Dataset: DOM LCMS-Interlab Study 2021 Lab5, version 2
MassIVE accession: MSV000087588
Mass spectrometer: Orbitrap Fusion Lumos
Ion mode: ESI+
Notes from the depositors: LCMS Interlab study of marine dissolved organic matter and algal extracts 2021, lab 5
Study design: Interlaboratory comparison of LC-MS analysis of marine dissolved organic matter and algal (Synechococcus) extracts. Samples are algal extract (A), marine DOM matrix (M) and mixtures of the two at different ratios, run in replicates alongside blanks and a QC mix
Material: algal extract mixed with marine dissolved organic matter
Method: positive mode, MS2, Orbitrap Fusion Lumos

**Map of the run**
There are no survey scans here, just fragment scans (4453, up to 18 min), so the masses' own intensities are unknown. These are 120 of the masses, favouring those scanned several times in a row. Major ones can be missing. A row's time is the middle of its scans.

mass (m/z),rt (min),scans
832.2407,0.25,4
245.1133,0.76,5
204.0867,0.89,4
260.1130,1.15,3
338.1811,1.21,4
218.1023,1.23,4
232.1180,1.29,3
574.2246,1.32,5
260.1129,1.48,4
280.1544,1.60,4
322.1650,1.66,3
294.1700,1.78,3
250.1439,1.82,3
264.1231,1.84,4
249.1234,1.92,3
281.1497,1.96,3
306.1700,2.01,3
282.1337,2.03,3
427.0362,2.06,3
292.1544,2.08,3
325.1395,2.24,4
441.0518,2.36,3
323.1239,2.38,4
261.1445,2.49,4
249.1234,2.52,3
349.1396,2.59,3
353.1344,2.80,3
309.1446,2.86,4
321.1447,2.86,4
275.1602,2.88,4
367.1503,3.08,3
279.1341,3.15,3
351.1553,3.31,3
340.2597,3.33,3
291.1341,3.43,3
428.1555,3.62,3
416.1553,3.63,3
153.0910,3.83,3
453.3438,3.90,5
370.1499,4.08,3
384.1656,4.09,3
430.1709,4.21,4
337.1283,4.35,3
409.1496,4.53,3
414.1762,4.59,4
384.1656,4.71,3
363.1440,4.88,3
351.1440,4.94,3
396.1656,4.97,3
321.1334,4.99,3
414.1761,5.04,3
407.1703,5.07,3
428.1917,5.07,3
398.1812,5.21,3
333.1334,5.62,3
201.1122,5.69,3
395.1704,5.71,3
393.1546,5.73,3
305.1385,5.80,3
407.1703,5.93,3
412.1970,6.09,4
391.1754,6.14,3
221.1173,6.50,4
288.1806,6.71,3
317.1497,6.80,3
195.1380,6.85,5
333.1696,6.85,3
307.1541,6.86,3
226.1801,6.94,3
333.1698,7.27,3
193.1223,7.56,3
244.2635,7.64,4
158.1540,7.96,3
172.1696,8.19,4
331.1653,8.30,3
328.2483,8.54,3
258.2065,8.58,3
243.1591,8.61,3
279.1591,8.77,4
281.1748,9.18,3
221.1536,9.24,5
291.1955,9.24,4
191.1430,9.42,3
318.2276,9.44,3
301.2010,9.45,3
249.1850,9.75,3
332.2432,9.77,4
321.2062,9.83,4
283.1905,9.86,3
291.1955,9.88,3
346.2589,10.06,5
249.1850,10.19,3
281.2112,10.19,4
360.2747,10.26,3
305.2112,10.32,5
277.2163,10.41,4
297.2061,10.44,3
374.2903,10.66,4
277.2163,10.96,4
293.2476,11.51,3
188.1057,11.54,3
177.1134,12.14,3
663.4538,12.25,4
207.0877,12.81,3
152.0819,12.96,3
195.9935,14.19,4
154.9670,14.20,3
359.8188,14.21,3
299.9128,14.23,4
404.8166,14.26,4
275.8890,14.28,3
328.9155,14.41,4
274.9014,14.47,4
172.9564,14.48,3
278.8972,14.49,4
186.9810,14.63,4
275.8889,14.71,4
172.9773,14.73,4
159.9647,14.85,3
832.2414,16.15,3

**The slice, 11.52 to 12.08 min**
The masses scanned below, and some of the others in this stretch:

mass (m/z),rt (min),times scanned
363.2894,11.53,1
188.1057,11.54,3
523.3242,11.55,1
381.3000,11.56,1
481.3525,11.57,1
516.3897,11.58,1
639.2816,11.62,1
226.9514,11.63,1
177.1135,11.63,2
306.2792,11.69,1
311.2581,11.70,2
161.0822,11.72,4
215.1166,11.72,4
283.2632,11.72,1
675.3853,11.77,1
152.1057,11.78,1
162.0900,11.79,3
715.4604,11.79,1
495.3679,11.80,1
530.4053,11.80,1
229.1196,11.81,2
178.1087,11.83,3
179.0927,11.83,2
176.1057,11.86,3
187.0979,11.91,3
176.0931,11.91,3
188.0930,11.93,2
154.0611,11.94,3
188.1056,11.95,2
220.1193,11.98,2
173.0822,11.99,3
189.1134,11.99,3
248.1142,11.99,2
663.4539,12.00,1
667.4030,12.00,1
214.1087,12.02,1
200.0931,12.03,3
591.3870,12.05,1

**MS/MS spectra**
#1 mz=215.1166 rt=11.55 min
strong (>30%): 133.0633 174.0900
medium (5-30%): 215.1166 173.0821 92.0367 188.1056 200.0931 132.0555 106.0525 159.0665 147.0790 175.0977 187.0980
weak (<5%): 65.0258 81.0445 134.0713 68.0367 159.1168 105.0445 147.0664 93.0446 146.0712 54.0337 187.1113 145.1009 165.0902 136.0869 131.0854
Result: Losses from the precursor: HCN to 188.1056. By mass alone: 173.0821 C9H9N4+, 159.0665 C8H7N4+.

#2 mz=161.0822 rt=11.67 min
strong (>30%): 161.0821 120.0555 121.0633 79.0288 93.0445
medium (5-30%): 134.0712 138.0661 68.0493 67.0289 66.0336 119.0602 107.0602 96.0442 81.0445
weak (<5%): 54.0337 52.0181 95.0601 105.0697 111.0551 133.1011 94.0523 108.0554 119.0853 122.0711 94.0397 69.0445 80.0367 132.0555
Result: Composition C8H9N4+; not identified further.
Peaks:
- 52.0181 C3H2N+
- 54.0337 C3H4N+
- 66.0336 C4H4N+
- 67.0289 C3H3N2+
- 68.0493 C4H6N+
- 79.0288 C4H3N2+
- 81.0445 C4H5N2+
- 93.0445 C5H5N2+
- 95.0601 C5H7N2+
- 107.0602 C6H7N2+
- 119.0602 C7H7N2+
- 120.0555 C6H6N3+
- 121.0633 C6H7N3+•
- 134.0712 C7H8N3+
- 161.0821 C8H9N4+ (precursor)

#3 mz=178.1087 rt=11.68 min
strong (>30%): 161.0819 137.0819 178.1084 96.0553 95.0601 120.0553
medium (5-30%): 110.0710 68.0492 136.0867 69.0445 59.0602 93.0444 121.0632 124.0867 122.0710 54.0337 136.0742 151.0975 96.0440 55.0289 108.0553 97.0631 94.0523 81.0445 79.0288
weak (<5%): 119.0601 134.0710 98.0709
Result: Composition C8H12N5+; not identified further.
Peaks:
- 54.0337 C3H4N+
- 55.0289 C2H3N2+
- 59.0602 C2H7N2+
- 68.0492 C4H6N+
- 69.0445 C3H5N2+
- 79.0288 C4H3N2+
- 81.0445 C4H5N2+
- 93.0444 C5H5N2+
- 95.0601 C5H7N2+
- 96.0553 C4H6N3+
- 98.0709 C4H8N3+
- 108.0553 C5H6N3+
- 110.0710 C5H8N3+
- 119.0601 C7H7N2+
- 120.0553 C6H6N3+
- 121.0632 C6H7N3+•
- 122.0710 C6H8N3+
- 124.0867 C6H10N3+
- 134.0710 C7H8N3+
- 136.0867 C7H10N3+
- 137.0819 C6H9N4+
- 151.0975 C7H11N4+
- 161.0819 C8H9N4+
- 178.1084 C8H12N5+ (precursor)

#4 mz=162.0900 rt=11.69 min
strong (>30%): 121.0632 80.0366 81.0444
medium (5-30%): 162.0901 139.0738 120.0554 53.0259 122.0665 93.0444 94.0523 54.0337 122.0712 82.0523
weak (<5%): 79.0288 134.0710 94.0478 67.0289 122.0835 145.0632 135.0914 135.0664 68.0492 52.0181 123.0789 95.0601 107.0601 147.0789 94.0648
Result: By mass alone: 122.0712 C6H8N3+, 120.0554 C6H6N3+, 93.0444 C5H5N2+, 54.0337 C3H4N+.

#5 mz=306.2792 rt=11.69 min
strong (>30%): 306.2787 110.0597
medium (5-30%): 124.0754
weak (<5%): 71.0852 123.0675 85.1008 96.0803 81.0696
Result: [M+H]+ of C20H35NO; a weak lead is 4-(tetradecylamino)phenol, CCCCCCCCCCCCCCNc1ccc(O)cc1 or something close to it.
Peaks:
- 71.0852 C5H11+
- 110.0597 C6H8NO+
- 124.0754 C7H10NO+
- 306.2787 C20H36NO+ (precursor)

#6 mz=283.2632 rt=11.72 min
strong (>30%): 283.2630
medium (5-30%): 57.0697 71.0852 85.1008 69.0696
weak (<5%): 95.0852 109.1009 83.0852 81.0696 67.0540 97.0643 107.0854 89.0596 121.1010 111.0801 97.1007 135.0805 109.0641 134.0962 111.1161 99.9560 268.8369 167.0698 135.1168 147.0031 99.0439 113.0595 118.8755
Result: Composition C18H35O2+; not identified further.
Peaks:
- 57.0697 C4H9+
- 67.0540 C5H7+
- 69.0696 C5H9+
- 71.0852 C5H11+
- 81.0696 C6H9+
- 83.0852 C6H11+
- 85.1008 C6H13+
- 95.0852 C7H11+
- 97.0643 C6H9O+
- 97.1007 C7H13+
- 99.0439 C5H7O2+
- 107.0854 C8H11+
- 109.0641 C7H9O+
- 109.1009 C8H13+
- 111.0801 C7H11O+
- 111.1161 C8H15+
- 113.0595 C6H9O2+
- 121.1010 C9H13+
- 135.1168 C10H15+
- 283.2630 C18H35O2+ (precursor)

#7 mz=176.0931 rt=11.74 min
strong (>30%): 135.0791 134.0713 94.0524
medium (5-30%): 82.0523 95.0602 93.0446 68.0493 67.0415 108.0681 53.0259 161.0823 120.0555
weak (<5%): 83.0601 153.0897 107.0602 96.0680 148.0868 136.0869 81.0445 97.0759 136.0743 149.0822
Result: Composition C8H10N5+; not identified further.
Peaks:
- 68.0493 C4H6N+
- 83.0601 C4H7N2+
- 93.0446 C5H5N2+
- 94.0524 C5H6N2+•
- 95.0602 C5H7N2+
- 120.0555 C6H6N3+
- 134.0713 C7H8N3+
- 135.0791 C7H9N3+•

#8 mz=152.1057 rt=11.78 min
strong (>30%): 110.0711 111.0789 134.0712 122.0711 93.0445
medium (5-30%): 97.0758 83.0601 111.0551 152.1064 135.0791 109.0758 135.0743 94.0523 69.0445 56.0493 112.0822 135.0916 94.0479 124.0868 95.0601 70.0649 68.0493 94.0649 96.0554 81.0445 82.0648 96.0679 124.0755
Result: Losses from the precursor: NH3 to 135.0791. By mass alone: 124.0868 C6H10N3+, 124.0755 C7H10NO+, 122.0711 C6H8N3+, 110.0711 C5H8N3+, 109.0758 C6H9N2+, 97.0758 C5H9N2+, 96.0554 C4H6N3+, 95.0601 C5H7N2+, 94.0649 C6H8N+, 93.0445 C5H5N2+, 83.0601 C4H7N2+, 82.0648 C5H8N+, 81.0445 C4H5N2+, 70.0649 C4H8N+, 68.0493 C4H6N+, 56.0493 C3H6N+. Possible markers: 110.0711 (histidine immonium).

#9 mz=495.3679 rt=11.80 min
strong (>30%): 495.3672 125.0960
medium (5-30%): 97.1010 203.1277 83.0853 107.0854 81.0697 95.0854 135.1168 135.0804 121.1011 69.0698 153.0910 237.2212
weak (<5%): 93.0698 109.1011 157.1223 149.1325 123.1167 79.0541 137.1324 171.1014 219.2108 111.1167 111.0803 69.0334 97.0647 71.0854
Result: Best ion formula, uncertain: C29H51O6+.
Peaks:
- 69.0698 C5H9+
- 79.0541 C6H7+
- 81.0697 C6H9+
- 83.0853 C6H11+
- 93.0698 C7H9+
- 95.0854 C7H11+
- 97.1010 C7H13+
- 107.0854 C8H11+
- 109.1011 C8H13+
- 111.0803 C7H11O+
- 111.1167 C8H15+
- 121.1011 C9H13+
- 123.1167 C9H15+
- 125.0960 C8H13O+
- 135.0804 C9H11O+
- 135.1168 C10H15+
- 137.1324 C10H17+
- 149.1325 C11H17+
- 153.0910 C9H13O2+
- 157.1223 C9H17O2+
- 171.1014 C9H15O3+
- 203.1277 C10H19O4+
- 219.2108 C16H27+
- 237.2212 C16H29O+
- 495.3672 C29H51O6+ (precursor)

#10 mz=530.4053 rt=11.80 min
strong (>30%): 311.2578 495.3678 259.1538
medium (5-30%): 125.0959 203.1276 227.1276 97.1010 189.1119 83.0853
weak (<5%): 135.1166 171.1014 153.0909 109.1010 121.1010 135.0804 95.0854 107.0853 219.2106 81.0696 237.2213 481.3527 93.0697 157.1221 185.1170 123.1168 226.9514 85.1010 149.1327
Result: Ion C29H56NO7+, likely [M+NH4]+ of C29H52O7; structure open.
Peaks:
- 83.0853 C6H11+
- 97.1010 C7H13+
- 109.1010 C8H13+
- 125.0959 C8H13O+
- 135.1166 C10H15+
- 153.0909 C9H13O2+
- 171.1014 C9H15O3+
- 189.1119 C9H17O4+
- 203.1276 C10H19O4+
- 227.1276 C12H19O4+
- 259.1538 C13H23O5+
- 311.2578 C19H35O3+
- 495.3678 C29H51O6+

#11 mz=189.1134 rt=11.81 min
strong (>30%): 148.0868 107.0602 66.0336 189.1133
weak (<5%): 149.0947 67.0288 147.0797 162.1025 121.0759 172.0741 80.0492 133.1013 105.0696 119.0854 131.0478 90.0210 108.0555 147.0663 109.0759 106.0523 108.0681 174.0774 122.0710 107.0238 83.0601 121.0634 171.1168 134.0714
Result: Composition C10H13N4+; not identified further.
Peaks:
- 66.0336 C4H4N+
- 107.0602 C6H7N2+
- 148.0868 C8H10N3+
- 189.1133 C10H13N4+ (precursor)

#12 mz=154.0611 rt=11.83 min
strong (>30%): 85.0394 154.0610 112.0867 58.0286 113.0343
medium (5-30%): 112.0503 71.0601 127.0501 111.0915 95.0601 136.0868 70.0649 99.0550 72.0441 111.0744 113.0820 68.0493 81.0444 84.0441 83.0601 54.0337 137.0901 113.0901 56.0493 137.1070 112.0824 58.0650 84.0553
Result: Composition C6H8N3O2+; not identified further.
Peaks:
- 54.0337 C3H4N+
- 56.0493 C3H6N+
- 58.0286 C2H4NO+
- 58.0650 C3H8N+
- 68.0493 C4H6N+
- 70.0649 C4H8N+
- 71.0601 C3H7N2+
- 72.0441 C3H6NO+
- 81.0444 C4H5N2+
- 83.0601 C4H7N2+
- 84.0441 C4H6NO+
- 84.0553 C3H6N3+
- 85.0394 C3H5N2O+
- 95.0601 C5H7N2+
- 99.0550 C4H7N2O+
- 112.0503 C4H6N3O+
- 113.0343 C4H5N2O2+
- 127.0501 C5H7N2O2+
- 154.0610 C6H8N3O2+ (precursor)

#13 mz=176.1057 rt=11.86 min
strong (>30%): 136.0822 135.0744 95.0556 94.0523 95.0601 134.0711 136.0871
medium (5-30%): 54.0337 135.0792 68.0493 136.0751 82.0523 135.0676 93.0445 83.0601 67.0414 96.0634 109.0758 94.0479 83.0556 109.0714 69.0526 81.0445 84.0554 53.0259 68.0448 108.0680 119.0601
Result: By mass alone: 136.0871 C7H10N3+, 134.0711 C7H8N3+, 119.0601 C7H7N2+, 109.0758 C6H9N2+, 68.0493 C4H6N+, 54.0337 C3H4N+.

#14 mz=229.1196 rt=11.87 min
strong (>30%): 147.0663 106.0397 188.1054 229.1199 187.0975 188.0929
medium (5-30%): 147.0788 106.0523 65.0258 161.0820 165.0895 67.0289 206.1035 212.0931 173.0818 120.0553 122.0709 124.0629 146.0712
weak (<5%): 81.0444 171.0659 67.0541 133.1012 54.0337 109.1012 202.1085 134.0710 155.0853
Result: Best ion formula, uncertain: C11H13N6+.
Peaks:
- 54.0337 C3H4N+
- 65.0258 C4H3N+•
- 67.0289 C3H3N2+
- 67.0541 C5H7+
- 81.0444 C4H5N2+
- 106.0397 C5H4N3+
- 106.0523 C6H6N2+•
- 120.0553 C6H6N3+
- 122.0709 C6H8N3+
- 146.0712 C8H8N3+
- 147.0663 C7H7N4+
- 147.0788 C8H9N3+•
- 161.0820 C8H9N4+
- 171.0659 C9H7N4+
- 173.0818 C9H9N4+
- 187.0975 C10H11N4+
- 188.0929 C9H10N5+
- 188.1054 C10H12N4+•
- 212.0931 C11H10N5+
- 229.1199 C11H13N6+ (precursor)

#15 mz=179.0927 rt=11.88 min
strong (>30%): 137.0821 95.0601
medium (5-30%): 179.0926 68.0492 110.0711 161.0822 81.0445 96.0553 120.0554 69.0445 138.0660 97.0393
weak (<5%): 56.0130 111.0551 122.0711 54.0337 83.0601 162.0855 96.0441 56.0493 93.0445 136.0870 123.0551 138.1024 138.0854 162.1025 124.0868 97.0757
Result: Composition C8H11N4O+; not identified further. Likely class: Azoles.
Peaks:
- 56.0130 C2H2NO+
- 68.0492 C4H6N+
- 69.0445 C3H5N2+
- 81.0445 C4H5N2+
- 95.0601 C5H7N2+
- 96.0553 C4H6N3+
- 97.0393 C4H5N2O+
- 110.0711 C5H8N3+
- 111.0551 C5H7N2O+
- 120.0554 C6H6N3+
- 137.0821 C6H9N4+
- 138.0660 C6H8N3O+
- 161.0822 C8H9N4+
- 179.0926 C8H11N4O+ (precursor)

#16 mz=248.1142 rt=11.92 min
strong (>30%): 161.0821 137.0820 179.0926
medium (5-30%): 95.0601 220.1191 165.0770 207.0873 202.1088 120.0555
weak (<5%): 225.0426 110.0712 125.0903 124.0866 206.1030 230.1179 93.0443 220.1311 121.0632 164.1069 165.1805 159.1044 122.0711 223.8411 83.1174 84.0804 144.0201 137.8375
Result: Best ion formula, uncertain: C11H14N5O2+.
Peaks:
- 95.0601 C5H7N2+
- 120.0555 C6H6N3+
- 137.0820 C6H9N4+
- 161.0821 C8H9N4+
- 165.0770 C7H9N4O+
- 179.0926 C8H11N4O+
- 202.1088 C10H12N5+
- 207.0873 C9H11N4O2+
- 220.1191 C10H14N5O+

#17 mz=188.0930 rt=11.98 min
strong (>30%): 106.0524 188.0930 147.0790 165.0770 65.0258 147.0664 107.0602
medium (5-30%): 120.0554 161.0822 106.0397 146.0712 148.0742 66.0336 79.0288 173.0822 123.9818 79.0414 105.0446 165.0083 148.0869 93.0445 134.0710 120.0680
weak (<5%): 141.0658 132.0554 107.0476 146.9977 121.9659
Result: Composition C9H10N5+; not identified further.
Peaks:
- 65.0258 C4H3N+•
- 66.0336 C4H4N+
- 79.0288 C4H3N2+
- 93.0445 C5H5N2+
- 105.0446 C6H5N2+
- 106.0397 C5H4N3+
- 106.0524 C6H6N2+•
- 107.0602 C6H7N2+
- 120.0554 C6H6N3+
- 132.0554 C7H6N3+
- 134.0710 C7H8N3+
- 146.0712 C8H8N3+
- 147.0664 C7H7N4+
- 147.0790 C8H9N3+•
- 148.0742 C7H8N4+•
- 148.0869 C8H10N3+
- 161.0822 C8H9N4+
- 188.0930 C9H10N5+ (precursor)

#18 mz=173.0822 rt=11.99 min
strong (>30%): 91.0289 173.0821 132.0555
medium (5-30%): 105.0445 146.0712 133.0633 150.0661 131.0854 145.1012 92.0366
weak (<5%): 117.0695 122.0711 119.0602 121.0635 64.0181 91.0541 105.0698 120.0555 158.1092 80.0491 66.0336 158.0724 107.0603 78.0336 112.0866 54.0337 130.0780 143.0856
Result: Composition C9H9N4+; not identified further.
Peaks:
- 91.0289 C5H3N2+
- 105.0445 C6H5N2+
- 132.0555 C7H6N3+
- 133.0633 C7H7N3+•
- 146.0712 C8H8N3+
- 173.0821 C9H9N4+ (precursor)

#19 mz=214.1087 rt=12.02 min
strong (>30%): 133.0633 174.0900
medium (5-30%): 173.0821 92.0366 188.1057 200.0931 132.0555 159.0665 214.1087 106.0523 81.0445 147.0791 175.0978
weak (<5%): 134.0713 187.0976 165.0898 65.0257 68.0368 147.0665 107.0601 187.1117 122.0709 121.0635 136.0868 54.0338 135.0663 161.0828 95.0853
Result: Composition C11H12N5+; not identified further.
Peaks:
- 81.0445 C4H5N2+
- 92.0366 C5H4N2+•
- 132.0555 C7H6N3+
- 133.0633 C7H7N3+•
- 134.0713 C7H8N3+
- 159.0665 C8H7N4+
- 173.0821 C9H9N4+
- 174.0900 C9H10N4+•
- 175.0978 C9H11N4+
- 188.1057 C10H12N4+•
- 200.0931 C10H10N5+
- 214.1087 C11H12N5+ (precursor)

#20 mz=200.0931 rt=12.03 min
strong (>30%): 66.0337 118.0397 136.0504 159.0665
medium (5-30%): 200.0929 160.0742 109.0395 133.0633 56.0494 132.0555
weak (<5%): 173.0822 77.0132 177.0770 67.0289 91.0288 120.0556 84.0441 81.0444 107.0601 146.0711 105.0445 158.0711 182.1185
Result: Composition C10H10N5+; not identified further.
Peaks:
- 56.0494 C3H6N+
- 66.0337 C4H4N+
- 77.0132 C4HN2+
- 118.0397 C6H4N3+
- 132.0555 C7H6N3+
- 133.0633 C7H7N3+•
- 159.0665 C8H7N4+
- 160.0742 C8H8N4+•
- 173.0822 C9H9N4+
- 200.0929 C10H10N5+ (precursor)

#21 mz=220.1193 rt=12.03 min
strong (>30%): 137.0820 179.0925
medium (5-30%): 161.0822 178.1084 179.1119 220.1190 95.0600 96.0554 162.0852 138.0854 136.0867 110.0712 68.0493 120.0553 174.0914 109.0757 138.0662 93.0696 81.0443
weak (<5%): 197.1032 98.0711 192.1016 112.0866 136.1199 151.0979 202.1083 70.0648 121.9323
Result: Composition C10H14N5O+; not identified further. This ion alone may not settle the call.
Peaks:
- 68.0493 C4H6N+
- 70.0648 C4H8N+
- 81.0443 C4H5N2+
- 93.0696 C7H9+
- 95.0600 C5H7N2+
- 96.0554 C4H6N3+
- 98.0711 C4H8N3+
- 109.0757 C6H9N2+
- 110.0712 C5H8N3+
- 112.0866 C5H10N3+
- 120.0553 C6H6N3+
- 136.0867 C7H10N3+
- 137.0820 C6H9N4+
- 138.0662 C6H8N3O+
- 151.0979 C7H11N4+
- 161.0822 C8H9N4+
- 178.1084 C8H12N5+
- 179.0925 C8H11N4O+
- 202.1083 C10H12N5+
- 220.1190 C10H14N5O+ (precursor)

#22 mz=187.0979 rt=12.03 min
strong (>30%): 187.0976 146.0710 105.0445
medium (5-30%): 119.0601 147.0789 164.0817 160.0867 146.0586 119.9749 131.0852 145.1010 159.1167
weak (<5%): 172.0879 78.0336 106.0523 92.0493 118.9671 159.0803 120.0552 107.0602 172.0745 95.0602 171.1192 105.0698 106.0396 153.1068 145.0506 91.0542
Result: Composition C10H11N4+; not identified further.
Peaks:
- 78.0336 C5H4N+
- 92.0493 C6H6N+
- 95.0602 C5H7N2+
- 105.0445 C6H5N2+
- 105.0698 C8H9+
- 106.0396 C5H4N3+
- 107.0602 C6H7N2+
- 119.0601 C7H7N2+
- 120.0552 C6H6N3+
- 146.0586 C7H6N4+•
- 146.0710 C8H8N3+
- 147.0789 C8H9N3+•
- 160.0867 C9H10N3+
- 187.0976 C10H11N4+ (precursor)

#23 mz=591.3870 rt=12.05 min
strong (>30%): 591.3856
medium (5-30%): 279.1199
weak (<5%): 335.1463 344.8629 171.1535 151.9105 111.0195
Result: Ion C32H56NaO8+, likely [M+Na]+ of C32H56O8; structure open.
Peaks:
- 279.1199 C13H20NaO5+
- 335.1463 C16H24NaO6+
- 591.3856 C32H56NaO8+ (precursor)

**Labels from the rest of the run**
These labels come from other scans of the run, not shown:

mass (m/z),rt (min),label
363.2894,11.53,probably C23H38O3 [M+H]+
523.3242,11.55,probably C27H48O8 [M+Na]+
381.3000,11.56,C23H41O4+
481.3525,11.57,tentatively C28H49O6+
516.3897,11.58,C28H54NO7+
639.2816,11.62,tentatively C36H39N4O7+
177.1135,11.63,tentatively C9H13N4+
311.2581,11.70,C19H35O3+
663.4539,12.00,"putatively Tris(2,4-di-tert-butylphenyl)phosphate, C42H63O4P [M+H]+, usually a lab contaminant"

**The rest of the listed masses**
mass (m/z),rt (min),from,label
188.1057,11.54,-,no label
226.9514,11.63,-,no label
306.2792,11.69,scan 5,"tentatively 4-(tetradecylamino)phenol or an isomer, C20H35NO [M+H]+"
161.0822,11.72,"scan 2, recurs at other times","C8H9N4+ (perhaps background, or a peak's tail)"
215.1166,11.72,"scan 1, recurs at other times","no label (perhaps background, or a peak's tail)"
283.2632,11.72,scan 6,C18H35O2+
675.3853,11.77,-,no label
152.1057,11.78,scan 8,no label
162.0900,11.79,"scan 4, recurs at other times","no label (perhaps background, or a peak's tail)"
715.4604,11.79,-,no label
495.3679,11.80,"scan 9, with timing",probably [M+H-H2O]+ of the molecule that gives 530.4053 (C29H52O7)
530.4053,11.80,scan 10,probably C29H52O7 [M+NH4]+
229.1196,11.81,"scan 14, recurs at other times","tentatively C11H13N6+ (perhaps background, or a peak's tail)"
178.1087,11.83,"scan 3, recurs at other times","C8H12N5+ (perhaps background, or a peak's tail)"
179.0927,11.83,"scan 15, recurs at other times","C8H11N4O+ (perhaps background, or a peak's tail)"
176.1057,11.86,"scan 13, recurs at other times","no label (perhaps background, or a peak's tail)"
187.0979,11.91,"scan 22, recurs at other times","C10H11N4+ (perhaps background, or a peak's tail)"
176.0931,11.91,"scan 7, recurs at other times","C8H10N5+ (perhaps background, or a peak's tail)"
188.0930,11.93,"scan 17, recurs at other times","C9H10N5+ (perhaps background, or a peak's tail)"
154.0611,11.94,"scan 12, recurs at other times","C6H8N3O2+ (perhaps background, or a peak's tail)"
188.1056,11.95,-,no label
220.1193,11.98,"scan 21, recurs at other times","probably C10H14N5O+ (perhaps background, or a peak's tail)"
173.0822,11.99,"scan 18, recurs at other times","C9H9N4+ (perhaps background, or a peak's tail)"
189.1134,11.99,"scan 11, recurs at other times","C10H13N4+ (perhaps background, or a peak's tail)"
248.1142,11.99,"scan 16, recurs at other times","tentatively C11H14N5O2+ (perhaps background, or a peak's tail)"
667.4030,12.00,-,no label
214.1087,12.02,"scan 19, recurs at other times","C11H12N5+ (perhaps background, or a peak's tail)"
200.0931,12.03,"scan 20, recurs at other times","C10H10N5+ (perhaps background, or a peak's tail)"
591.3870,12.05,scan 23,probably C32H56O8 [M+Na]+

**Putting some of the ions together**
- At 11.80 min, 2 masses probably come from one molecule, C29H52O7: 530.4053 [M+NH4]+ and 495.3679 [M+H-H2O]+.